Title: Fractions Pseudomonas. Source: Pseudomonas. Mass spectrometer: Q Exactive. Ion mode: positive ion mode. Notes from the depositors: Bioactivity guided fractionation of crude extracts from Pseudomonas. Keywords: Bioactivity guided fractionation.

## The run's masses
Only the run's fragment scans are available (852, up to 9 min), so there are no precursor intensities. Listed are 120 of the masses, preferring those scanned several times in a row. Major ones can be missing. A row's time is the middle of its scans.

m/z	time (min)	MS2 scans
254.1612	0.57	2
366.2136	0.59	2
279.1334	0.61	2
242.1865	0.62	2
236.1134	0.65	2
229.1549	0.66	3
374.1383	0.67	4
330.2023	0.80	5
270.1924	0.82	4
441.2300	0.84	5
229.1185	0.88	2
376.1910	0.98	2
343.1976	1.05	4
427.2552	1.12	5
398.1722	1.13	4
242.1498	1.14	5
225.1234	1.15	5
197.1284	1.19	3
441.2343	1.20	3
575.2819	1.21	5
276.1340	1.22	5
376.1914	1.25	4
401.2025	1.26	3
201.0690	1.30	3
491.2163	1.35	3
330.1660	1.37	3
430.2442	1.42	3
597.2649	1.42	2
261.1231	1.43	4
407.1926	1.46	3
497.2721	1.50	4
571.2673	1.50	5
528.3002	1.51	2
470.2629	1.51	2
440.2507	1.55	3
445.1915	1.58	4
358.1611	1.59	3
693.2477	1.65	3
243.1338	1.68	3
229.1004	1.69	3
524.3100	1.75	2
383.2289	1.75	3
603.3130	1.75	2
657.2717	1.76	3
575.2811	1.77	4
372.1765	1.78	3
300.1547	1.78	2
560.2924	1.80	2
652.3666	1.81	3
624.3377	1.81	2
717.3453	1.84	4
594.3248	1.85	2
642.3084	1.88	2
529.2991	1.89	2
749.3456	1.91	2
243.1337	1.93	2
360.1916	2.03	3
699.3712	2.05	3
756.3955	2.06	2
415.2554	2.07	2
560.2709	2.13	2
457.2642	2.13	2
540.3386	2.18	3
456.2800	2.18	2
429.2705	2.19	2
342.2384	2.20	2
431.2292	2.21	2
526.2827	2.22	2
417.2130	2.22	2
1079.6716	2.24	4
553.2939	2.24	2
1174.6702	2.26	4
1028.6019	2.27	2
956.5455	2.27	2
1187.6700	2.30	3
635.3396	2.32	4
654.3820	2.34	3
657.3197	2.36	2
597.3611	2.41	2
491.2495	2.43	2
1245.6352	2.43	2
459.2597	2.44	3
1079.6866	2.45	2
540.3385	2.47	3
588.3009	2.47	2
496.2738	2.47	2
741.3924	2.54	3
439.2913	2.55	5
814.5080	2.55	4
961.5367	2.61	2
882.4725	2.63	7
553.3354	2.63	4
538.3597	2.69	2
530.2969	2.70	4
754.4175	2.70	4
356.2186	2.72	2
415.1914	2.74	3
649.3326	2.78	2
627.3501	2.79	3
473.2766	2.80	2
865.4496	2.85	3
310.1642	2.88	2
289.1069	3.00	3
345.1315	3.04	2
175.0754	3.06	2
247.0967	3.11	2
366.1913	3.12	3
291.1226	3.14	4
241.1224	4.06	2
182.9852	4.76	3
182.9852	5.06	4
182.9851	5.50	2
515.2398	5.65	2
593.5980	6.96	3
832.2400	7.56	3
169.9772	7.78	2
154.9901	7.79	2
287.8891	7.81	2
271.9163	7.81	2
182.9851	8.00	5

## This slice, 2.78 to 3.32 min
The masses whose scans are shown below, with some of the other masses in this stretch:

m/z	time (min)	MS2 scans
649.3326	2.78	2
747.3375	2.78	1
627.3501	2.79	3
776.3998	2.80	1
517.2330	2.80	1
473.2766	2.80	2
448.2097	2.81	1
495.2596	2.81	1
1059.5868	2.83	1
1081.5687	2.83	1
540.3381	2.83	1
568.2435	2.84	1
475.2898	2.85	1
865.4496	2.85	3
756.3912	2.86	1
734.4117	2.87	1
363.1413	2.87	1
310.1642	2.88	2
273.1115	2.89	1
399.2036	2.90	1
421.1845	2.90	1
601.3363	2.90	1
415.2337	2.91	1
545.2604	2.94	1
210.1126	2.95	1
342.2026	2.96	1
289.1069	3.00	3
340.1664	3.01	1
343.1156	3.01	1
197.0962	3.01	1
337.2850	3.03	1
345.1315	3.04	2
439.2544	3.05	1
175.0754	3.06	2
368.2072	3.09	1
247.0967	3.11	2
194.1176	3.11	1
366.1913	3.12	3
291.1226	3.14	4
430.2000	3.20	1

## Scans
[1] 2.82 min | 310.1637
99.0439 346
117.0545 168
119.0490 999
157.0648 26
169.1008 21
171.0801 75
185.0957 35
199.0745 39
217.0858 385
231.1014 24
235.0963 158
Likely formula C16H20O5 ([M+NH4]+, ion C16H24NO5+). A better scan would help confirm this. (p = 0.78).
Fragment ions: 235.0963: C13H15O4+ (loss of C3H9NO) | 217.0858: C13H13O3+ | 119.0490: C8H7O+ | 117.0545: C5H9O3+ | 99.0439: C5H7O2+

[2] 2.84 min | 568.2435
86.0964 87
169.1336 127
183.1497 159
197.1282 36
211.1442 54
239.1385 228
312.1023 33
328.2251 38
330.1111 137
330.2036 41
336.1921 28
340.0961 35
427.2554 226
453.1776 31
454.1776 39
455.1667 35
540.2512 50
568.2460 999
Fragments with one fitting formula: 169.1336 C9H17N2O+, 86.0964 C5H12N+.

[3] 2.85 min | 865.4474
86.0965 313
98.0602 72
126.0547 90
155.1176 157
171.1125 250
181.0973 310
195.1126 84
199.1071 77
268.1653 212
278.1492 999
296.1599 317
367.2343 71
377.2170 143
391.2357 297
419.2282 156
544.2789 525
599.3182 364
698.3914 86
Fragments with one fitting formula: 98.0602 C5H8NO+, 86.0965 C5H12N+.

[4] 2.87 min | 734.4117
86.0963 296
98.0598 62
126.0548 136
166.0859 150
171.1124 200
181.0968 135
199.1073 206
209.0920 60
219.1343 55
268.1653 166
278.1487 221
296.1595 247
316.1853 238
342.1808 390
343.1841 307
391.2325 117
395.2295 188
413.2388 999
Ion formula probably C35H56N7O10+. (p = 0.55).
Fragment ions: 342.1808: C19H24N3O3+ | 316.1853: C14H26N3O5+ | 296.1595: C14H22N3O4+ | 278.1487: C14H20N3O3+ | 268.1653: C13H22N3O3+ | 209.0920: C10H13N2O3+ | 199.1073: C9H15N2O3+ | 181.0968: C9H13N2O2+ | 171.1124: C8H15N2O2+ | 166.0859: C9H12NO2+ | 126.0548: C6H8NO2+ | 98.0598: C5H8NO+ | 86.0963: C5H12N+

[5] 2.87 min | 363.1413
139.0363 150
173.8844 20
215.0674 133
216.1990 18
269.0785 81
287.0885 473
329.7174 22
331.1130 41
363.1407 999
Ion formula probably C17H24NaO7+. (p = 0.88).
Fragment ions: 363.1407: C17H24NaO7+ (precursor) | 331.1130: C16H20NaO6+ (loss of CH4O) | 287.0885: C14H16NaO5+ (loss of C3H8O2) | 215.0674: C11H12NaO3+ | 139.0363: C5H8NaO3+

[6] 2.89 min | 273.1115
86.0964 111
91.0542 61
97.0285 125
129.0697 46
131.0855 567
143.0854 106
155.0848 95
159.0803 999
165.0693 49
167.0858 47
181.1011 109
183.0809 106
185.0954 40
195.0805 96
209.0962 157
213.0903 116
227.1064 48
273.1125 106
The ion is best explained as C16H17O4+.
Fragment ions: 273.1125: C16H17O4+ (precursor) | 227.1064: C15H15O2+ (loss of CH2O2) | 213.0903: C14H13O2+ (loss of C2H4O2) | 209.0962: C15H13O+ (loss of CH2O2 + H2O) | 195.0805: C14H11O+ (loss of C2H6O3) | 185.0954: C13H13O+ (loss of C3H4O3) | 183.0809: C13H11O+ (loss of C3H6O3) | 181.1011: C14H13+ (loss of C2H4O4) | 167.0858: C13H11+ | 165.0693: C13H9+ | 159.0803: C11H11O+ | 155.0848: C12H11+ | 143.0854: C11H11+ | 131.0855: C10H11+ | 129.0697: C10H9+ | 97.0285: C5H5O2+ | 91.0542: C7H7+

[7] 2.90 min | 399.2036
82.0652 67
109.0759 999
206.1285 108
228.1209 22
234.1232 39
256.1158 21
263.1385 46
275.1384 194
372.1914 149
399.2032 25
Likely formula C21H26N4O4 ([M+H]+, ion C21H27N4O4+). This ion alone may not settle the call. (p = 0.89).
Fragment ions: 399.2032: C21H27N4O4+ (precursor) | 372.1914: C20H26N3O4+ (loss of HCN) | 275.1384: C15H19N2O3+ | 263.1385: C14H19N2O3+ | 206.1285: C11H16N3O+ | 109.0759: C6H9N2+ | 82.0652: C5H8N+

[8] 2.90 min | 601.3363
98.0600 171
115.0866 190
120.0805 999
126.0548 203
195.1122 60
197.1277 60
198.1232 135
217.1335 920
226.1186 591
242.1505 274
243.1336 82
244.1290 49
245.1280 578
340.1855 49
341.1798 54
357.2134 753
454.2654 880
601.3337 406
Fragments with one fitting formula: 126.0548 C6H8NO2+, 120.0805 C8H10N+, 115.0866 C5H11N2O+, 98.0600 C5H8NO+.

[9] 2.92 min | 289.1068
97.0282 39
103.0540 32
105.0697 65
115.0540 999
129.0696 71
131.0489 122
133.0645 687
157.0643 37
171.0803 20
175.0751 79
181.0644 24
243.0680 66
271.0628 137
Likely formula C16H16O5 ([M+H]+, ion C16H17O5+). (p = 0.72).
Chance of each structure for C16H16O5 [M+H]+: C#CC(OC1C(O)CC2(O)CC1OC2=O)c1ccccc1 (0.06) | C#CC(OC1CC2(O)CC(OC2=O)C1O)c1ccccc1 (0.05) | other (0.89)
Fragment ions: 175.0751: C11H11O2+ | 133.0645: C9H9O+ | 131.0489: C9H7O+ | 129.0696: C10H9+ | 115.0540: C9H7+ | 105.0697: C8H9+

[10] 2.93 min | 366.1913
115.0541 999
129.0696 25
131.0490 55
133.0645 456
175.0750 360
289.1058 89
Formula only (level 4): ion C19H28NO6+; adduct uncertain.
Fragment ions: 289.1058: C16H17O5+ | 175.0750: C11H11O2+ | 133.0645: C9H9O+ | 131.0490: C9H7O+ | 115.0541: C9H7+

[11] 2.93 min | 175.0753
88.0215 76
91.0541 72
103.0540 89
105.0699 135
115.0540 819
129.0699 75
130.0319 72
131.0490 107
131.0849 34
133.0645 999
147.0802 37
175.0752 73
The ion is C11H11O2+. (p = 1.00).
Fragment ions: 175.0752: C11H11O2+ (precursor) | 133.0645: C9H9O+ (loss of C2H2O) | 131.0490: C9H7O+ (loss of C2H4O) | 129.0699: C10H9+ (loss of CH2O2) | 115.0540: C9H7+ (loss of C2H4O2) | 105.0699: C8H9+ (loss of C3H2O2) | 103.0540: C8H7+ (loss of C3H4O2) | 91.0541: C7H7+ (loss of C4H4O2)

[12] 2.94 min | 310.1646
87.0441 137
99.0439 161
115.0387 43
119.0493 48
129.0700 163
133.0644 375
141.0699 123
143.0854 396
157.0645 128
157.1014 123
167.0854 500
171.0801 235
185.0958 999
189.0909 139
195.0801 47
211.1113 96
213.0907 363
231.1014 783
Likely formula C16H20O5 ([M+NH4]+, ion C16H24NO5+). (p = 0.98).
Fragment ions: 231.1014: C14H15O3+ | 213.0907: C14H13O2+ | 211.1113: C15H15O+ | 195.0801: C14H11O+ | 189.0909: C12H13O2+ | 185.0958: C13H13O+ | 167.0854: C13H11+ | 157.1014: C12H13+ | 157.0645: C11H9O+ | 143.0854: C11H11+ | 141.0699: C11H9+ | 133.0644: C9H9O+ | 129.0700: C10H9+ | 119.0493: C8H7O+ | 115.0387: C5H7O3+ | 99.0439: C5H7O2+ | 87.0441: C4H7O2+

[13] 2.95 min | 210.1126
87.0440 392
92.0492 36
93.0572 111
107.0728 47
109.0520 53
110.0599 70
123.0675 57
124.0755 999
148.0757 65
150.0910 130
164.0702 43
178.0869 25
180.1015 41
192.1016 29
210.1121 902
Likely formula C11H15NO3 ([M+H]+, ion C11H16NO3+). (p = 0.80).
Fragment ions: 210.1121: C11H16NO3+ (precursor) | 180.1015: C10H14NO2+ (loss of CH2O) | 164.0702: C9H10NO2+ (loss of C2H6O) | 150.0910: C9H12NO+ (loss of C2H4O2) | 148.0757: C9H10NO+ (loss of C2H6O2) | 124.0755: C7H10NO+ (loss of C4H6O2) | 110.0599: C6H8NO+ | 93.0572: C6H7N+• | 87.0440: C4H7O2+

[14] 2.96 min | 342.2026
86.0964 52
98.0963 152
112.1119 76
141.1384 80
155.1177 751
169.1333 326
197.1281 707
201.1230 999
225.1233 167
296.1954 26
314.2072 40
Likely formula C16H27N3O5 ([M+H]+, ion C16H28N3O5+). (p = 0.74). Class: Carboxylic acids and derivatives.
Fragment ions: 225.1233: C11H17N2O3+ | 201.1230: C9H17N2O3+ | 197.1281: C10H17N2O2+ | 169.1333: C9H17N2O+ | 155.1177: C8H15N2O+ | 141.1384: C8H17N2+ | 112.1119: C7H14N+ | 98.0963: C6H12N+ | 86.0964: C5H12N+

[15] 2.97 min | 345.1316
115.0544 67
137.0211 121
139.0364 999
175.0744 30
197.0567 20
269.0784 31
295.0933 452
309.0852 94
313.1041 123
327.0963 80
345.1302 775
Ion formula probably C17H22NaO6+. (p = 0.53).
Fragment ions: 345.1302: C17H22NaO6+ (precursor) | 313.1041: C16H18NaO5+ (loss of CH4O) | 139.0364: C5H8NaO3+ | 137.0211: C5H6NaO3+ | 115.0544: C9H7+

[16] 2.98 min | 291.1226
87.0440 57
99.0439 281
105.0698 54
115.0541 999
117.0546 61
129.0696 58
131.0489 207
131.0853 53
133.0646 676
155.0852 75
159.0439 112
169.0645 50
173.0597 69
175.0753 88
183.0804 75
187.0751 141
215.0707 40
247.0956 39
The ion is C16H19O5+. (p = 0.99).
Fragment ions: 187.0751: C12H11O2+ | 183.0804: C13H11O+ | 175.0753: C11H11O2+ | 173.0597: C11H9O2+ | 169.0645: C12H9O+ | 159.0439: C10H7O2+ | 155.0852: C12H11+ | 133.0646: C9H9O+ | 131.0853: C10H11+ | 131.0489: C9H7O+ | 129.0696: C10H9+ | 117.0546: C5H9O3+ | 115.0541: C9H7+ | 105.0698: C8H9+ | 99.0439: C5H7O2+ | 87.0440: C4H7O2+

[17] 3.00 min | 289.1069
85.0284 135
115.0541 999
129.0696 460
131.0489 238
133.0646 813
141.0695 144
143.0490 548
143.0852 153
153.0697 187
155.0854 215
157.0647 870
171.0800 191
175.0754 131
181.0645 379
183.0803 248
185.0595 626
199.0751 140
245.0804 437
The ion is C16H17O5+. (p = 1.00).
Fragment ions: 245.0804: C14H13O4+ (loss of C2H4O) | 199.0751: C13H11O2+ (loss of C3H6O3) | 185.0595: C12H9O2+ | 183.0803: C13H11O+ | 181.0645: C13H9O+ | 175.0754: C11H11O2+ | 171.0800: C12H11O+ | 157.0647: C11H9O+ | 155.0854: C12H11+ | 153.0697: C12H9+ | 143.0852: C11H11+ | 143.0490: C10H7O+ | 141.0695: C11H9+ | 133.0646: C9H9O+ | 131.0489: C9H7O+ | 129.0696: C10H9+ | 115.0541: C9H7+ | 85.0284: C4H5O2+

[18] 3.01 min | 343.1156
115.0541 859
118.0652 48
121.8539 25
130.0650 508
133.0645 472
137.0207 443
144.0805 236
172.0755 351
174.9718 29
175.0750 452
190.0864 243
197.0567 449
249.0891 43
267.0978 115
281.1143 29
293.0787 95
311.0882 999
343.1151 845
Precursor loses CH4O to 311.0882, C6H10O4 to 197.0567. Fragments with one fitting formula: 144.0805 C10H10N+, 130.0650 C9H8N+, 115.0541 C9H7+.

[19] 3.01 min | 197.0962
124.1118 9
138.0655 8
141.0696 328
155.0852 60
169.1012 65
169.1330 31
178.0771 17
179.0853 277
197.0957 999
Likely formula C14H12O ([M+H]+, ion C14H13O+). (p = 0.98).
Chance of each structure for C14H12O [M+H]+: 1-Keto-1,2,3,4-tetrahydrophenanthrene, O=C1CCCc2c1ccc1ccccc21 (0.12) | 2,3-dihydro-1H-phenanthren-4-one, O=C1CCCc2ccc3ccccc3c21 (0.06) | other (0.82)
Fragment ions: 197.0957: C14H13O+ (precursor) | 179.0853: C14H11+ (loss of H2O) | 169.1012: C13H13+ (loss of CO) | 155.0852: C12H11+ (loss of C2H2O) | 141.0696: C11H9+ (loss of C3H4O)

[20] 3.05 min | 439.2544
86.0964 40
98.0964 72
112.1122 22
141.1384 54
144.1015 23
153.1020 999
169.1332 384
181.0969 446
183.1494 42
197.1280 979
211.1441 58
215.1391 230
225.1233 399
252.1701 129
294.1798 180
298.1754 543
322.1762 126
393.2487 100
Ion formula probably C21H35N4O6+. (p = 0.81).
Fragment ions: 393.2487: C20H33N4O4+ (loss of CH2O2) | 322.1762: C16H24N3O4+ | 298.1754: C14H24N3O4+ | 294.1798: C15H24N3O3+ | 252.1701: C13H22N3O2+ | 225.1233: C11H17N2O3+ | 215.1391: C10H19N2O3+ | 211.1441: C11H19N2O2+ | 197.1280: C10H17N2O2+ | 183.1494: C10H19N2O+ | 181.0969: C9H13N2O2+ | 169.1332: C9H17N2O+ | 153.1020: C8H13N2O+ | 141.1384: C8H17N2+ | 98.0964: C6H12N+ | 86.0964: C5H12N+

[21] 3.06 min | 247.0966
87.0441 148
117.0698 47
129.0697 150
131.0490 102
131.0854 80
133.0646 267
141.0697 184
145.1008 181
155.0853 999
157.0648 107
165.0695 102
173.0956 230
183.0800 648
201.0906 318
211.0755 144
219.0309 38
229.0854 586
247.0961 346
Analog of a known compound (C=C1C(=O)OC2C1CC=C(C)C1C(=O)C=C(CO)C12); mass difference -14.0157, -CH2. So [M+H]+ of C14H14O4. The link is tentative.
Fragment ions: 247.0961: C14H15O4+ (precursor) | 229.0854: C14H13O3+ (loss of H2O) | 211.0755: C14H11O2+ (loss of 2 H2O) | 201.0906: C13H13O2+ (loss of CH2O2) | 183.0800: C13H11O+ (loss of CH2O2 + H2O) | 173.0956: C12H13O+ (loss of C2H2O3) | 165.0695: C13H9+ | 157.0648: C11H9O+ (loss of C3H6O3) | 155.0853: C12H11+ (loss of C2H4O4) | 145.1008: C11H13+ | 141.0697: C11H9+ | 133.0646: C9H9O+ | 131.0854: C10H11+ | 131.0490: C9H7O+ | 129.0697: C10H9+ | 117.0698: C9H9+

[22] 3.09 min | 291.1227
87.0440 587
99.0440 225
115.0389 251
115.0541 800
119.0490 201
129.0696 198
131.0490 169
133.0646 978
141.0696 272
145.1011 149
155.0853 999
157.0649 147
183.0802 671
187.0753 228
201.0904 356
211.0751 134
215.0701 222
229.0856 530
The ion is C16H19O5+. (p = 0.99).
Fragment ions: 229.0856: C14H13O3+ (loss of C2H6O2) | 215.0701: C13H11O3+ (loss of C3H8O2) | 211.0751: C14H11O2+ | 201.0904: C13H13O2+ (loss of C3H6O3) | 187.0753: C12H11O2+ | 183.0802: C13H11O+ | 157.0649: C11H9O+ | 155.0853: C12H11+ | 145.1011: C11H13+ | 141.0696: C11H9+ | 133.0646: C9H9O+ | 131.0490: C9H7O+ | 129.0696: C10H9+ | 119.0490: C8H7O+ | 115.0541: C9H7+ | 115.0389: C5H7O3+ | 99.0440: C5H7O2+ | 87.0440: C4H7O2+

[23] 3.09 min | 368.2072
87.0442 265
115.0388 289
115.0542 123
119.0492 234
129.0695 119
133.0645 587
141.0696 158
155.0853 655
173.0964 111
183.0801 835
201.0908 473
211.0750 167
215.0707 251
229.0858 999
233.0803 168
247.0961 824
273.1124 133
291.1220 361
Ion formula probably C19H30NO6+. (p = 0.84).
Fragment ions: 291.1220: C16H19O5+ | 273.1124: C16H17O4+ | 201.0908: C13H13O2+ | 183.0801: C13H11O+ | 173.0964: C12H13O+ | 155.0853: C12H11+ | 141.0696: C11H9+ | 133.0645: C9H9O+ | 129.0695: C10H9+ | 119.0492: C8H7O+ | 115.0542: C9H7+ | 115.0388: C5H7O3+ | 87.0442: C4H7O2+

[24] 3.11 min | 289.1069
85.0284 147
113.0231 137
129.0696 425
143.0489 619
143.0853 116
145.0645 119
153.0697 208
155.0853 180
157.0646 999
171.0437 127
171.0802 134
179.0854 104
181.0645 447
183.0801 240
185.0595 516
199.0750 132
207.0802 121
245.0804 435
The ion is C16H17O5+. (p = 1.00).
Fragment ions: 245.0804: C14H13O4+ (loss of C2H4O) | 207.0802: C15H11O+ | 199.0750: C13H11O2+ (loss of C3H6O3) | 185.0595: C12H9O2+ | 183.0801: C13H11O+ | 181.0645: C13H9O+ | 179.0854: C14H11+ | 171.0802: C12H11O+ | 171.0437: C11H7O2+ | 157.0646: C11H9O+ | 155.0853: C12H11+ | 153.0697: C12H9+ | 145.0645: C10H9O+ | 143.0853: C11H11+ | 143.0489: C10H7O+ | 129.0696: C10H9+ | 113.0231: C5H5O3+ | 85.0284: C4H5O2+

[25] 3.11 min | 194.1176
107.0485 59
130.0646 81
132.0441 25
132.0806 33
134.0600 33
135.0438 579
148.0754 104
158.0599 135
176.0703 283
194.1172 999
The ion is C11H16NO2+. (p = 1.00).
Chance of each structure: isoproterenol, CC(C)NCC(O)c1ccc(O)c(O)c1 as [M+H-H2O]+ (0.14) | 2-phenyl-2-(propan-2-ylamino)acetic acid, CC(C)NC(C(=O)O)c1ccccc1 as [M+H]+ (0.06) | (4-carboxyphenyl)methyl-trimethylazanium, C[N+](C)(C)Cc1ccc(C(=O)O)cc1 as [M]+ (0.05) | 2-phenyl-2-(propylamino)acetic acid, CCCNC(C(=O)O)c1ccccc1 as [M+H]+ (0.04) | other (0.71)
Fragment ions: 194.1172: C11H16NO2+ (precursor) | 148.0754: C9H10NO+ (loss of C2H6O) | 135.0438: C8H7O2+ (loss of C3H9N) | 134.0600: C8H8NO+ (loss of C3H8O) | 132.0806: C9H10N+ (loss of C2H6O2) | 132.0441: C8H6NO+ | 130.0646: C9H8N+ | 107.0485: C7H7O+ (loss of C4H9NO)

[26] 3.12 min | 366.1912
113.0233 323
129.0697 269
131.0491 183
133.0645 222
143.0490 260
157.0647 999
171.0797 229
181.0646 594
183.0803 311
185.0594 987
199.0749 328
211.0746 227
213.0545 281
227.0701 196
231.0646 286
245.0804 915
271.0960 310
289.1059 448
Fragments with one fitting formula: 129.0697 C10H9+, 113.0233 C5H5O3+.

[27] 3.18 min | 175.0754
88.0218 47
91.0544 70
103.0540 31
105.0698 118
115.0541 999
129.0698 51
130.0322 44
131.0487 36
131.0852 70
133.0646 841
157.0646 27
The ion is C11H11O2+. (p = 1.00).
Fragment ions: 133.0646: C9H9O+ (loss of C2H2O) | 131.0852: C10H11+ (loss of CO2) | 129.0698: C10H9+ (loss of CH2O2) | 115.0541: C9H7+ (loss of C2H4O2) | 105.0698: C8H9+ (loss of C3H2O2) | 91.0544: C7H7+ (loss of C4H4O2)

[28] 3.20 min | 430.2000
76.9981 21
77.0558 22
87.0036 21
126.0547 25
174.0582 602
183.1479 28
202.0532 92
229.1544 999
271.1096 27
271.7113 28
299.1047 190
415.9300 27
Likely formula C19H31N3O6S ([M+H]+, ion C19H32N3O6S+). (p = 0.92). Class: Carboxylic acids and derivatives.
Fragment ions: 299.1047: C13H19N2O4S+ | 229.1544: C11H21N2O3+ | 202.0532: C8H12NO3S+ | 174.0582: C7H12NO2S+

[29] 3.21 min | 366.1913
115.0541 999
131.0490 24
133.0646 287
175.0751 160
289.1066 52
Level 4: C19H28NO6+.
Fragment ions: 289.1066: C16H17O5+ | 175.0751: C11H11O2+ | 133.0646: C9H9O+ | 115.0541: C9H7+

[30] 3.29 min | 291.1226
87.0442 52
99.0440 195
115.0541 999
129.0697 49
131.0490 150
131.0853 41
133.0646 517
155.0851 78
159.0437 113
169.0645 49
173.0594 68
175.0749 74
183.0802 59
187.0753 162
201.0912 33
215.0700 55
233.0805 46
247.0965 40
The ion is C16H19O5+. (p = 0.99).
Fragment ions: 247.0965: C14H15O4+ (loss of C2H4O) | 233.0805: C13H13O4+ (loss of C3H6O) | 215.0700: C13H11O3+ (loss of C3H8O2) | 187.0753: C12H11O2+ | 183.0802: C13H11O+ | 175.0749: C11H11O2+ | 173.0594: C11H9O2+ | 169.0645: C12H9O+ | 159.0437: C10H7O2+ | 155.0851: C12H11+ | 133.0646: C9H9O+ | 131.0853: C10H11+ | 131.0490: C9H7O+ | 129.0697: C10H9+ | 115.0541: C9H7+ | 99.0440: C5H7O2+ | 87.0442: C4H7O2+

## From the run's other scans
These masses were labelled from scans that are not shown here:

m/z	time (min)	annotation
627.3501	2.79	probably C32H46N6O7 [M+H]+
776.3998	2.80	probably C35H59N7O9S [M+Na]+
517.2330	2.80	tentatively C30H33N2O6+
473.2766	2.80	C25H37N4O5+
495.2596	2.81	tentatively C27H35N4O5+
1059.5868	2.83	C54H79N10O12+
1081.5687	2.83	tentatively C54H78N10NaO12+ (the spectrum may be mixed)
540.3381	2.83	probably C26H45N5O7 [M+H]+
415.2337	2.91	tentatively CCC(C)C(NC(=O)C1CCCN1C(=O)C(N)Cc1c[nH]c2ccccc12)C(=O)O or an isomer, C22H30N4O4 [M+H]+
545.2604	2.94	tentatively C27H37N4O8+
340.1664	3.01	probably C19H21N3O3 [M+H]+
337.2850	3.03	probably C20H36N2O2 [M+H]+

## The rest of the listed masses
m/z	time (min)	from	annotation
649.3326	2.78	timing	probably [M+Na]+ of the molecule that gives 627.3501 (C32H46N6O7)
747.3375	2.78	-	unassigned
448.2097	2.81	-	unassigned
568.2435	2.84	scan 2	unassigned
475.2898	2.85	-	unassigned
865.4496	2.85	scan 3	unassigned
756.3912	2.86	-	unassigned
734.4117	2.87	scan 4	tentatively C35H56N7O10+
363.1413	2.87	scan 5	tentatively C17H24NaO7+
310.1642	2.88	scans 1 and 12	probably C16H20O5 [M+NH4]+
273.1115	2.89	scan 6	C16H17O4+
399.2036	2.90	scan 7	probably C21H26N4O4 [M+H]+
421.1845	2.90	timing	probably [M+Na]+ of the molecule that gives 399.2036 (C21H26N4O4)
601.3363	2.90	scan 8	unassigned
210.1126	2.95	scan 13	probably C11H15NO3 [M+H]+
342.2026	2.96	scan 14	probably C16H27N3O5 [M+H]+
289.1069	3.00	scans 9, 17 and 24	probably C16H16O5 [M+H]+
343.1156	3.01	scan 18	unassigned
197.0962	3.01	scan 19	probably C14H12O [M+H]+
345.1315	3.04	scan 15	tentatively C17H22NaO6+
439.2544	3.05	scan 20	tentatively C21H35N4O6+
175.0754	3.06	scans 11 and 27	C11H11O2+
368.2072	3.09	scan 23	tentatively C19H30NO6+
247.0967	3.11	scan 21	probably C14H14O4 [M+H]+
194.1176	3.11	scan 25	C11H16NO2+
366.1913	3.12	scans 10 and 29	C19H28NO6+
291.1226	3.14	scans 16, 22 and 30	C16H19O5+
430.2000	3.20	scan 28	probably C19H31N3O6S [M+H]+

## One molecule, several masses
- At 2.79 min, 2 masses probably come from one molecule, C32H46N6O7: 627.3501 [M+H]+ and 649.3326 [M+Na]+.
- At 2.90 min, 2 masses probably come from one molecule, C21H26N4O4: 399.2036 [M+H]+ and 421.1845 [M+Na]+.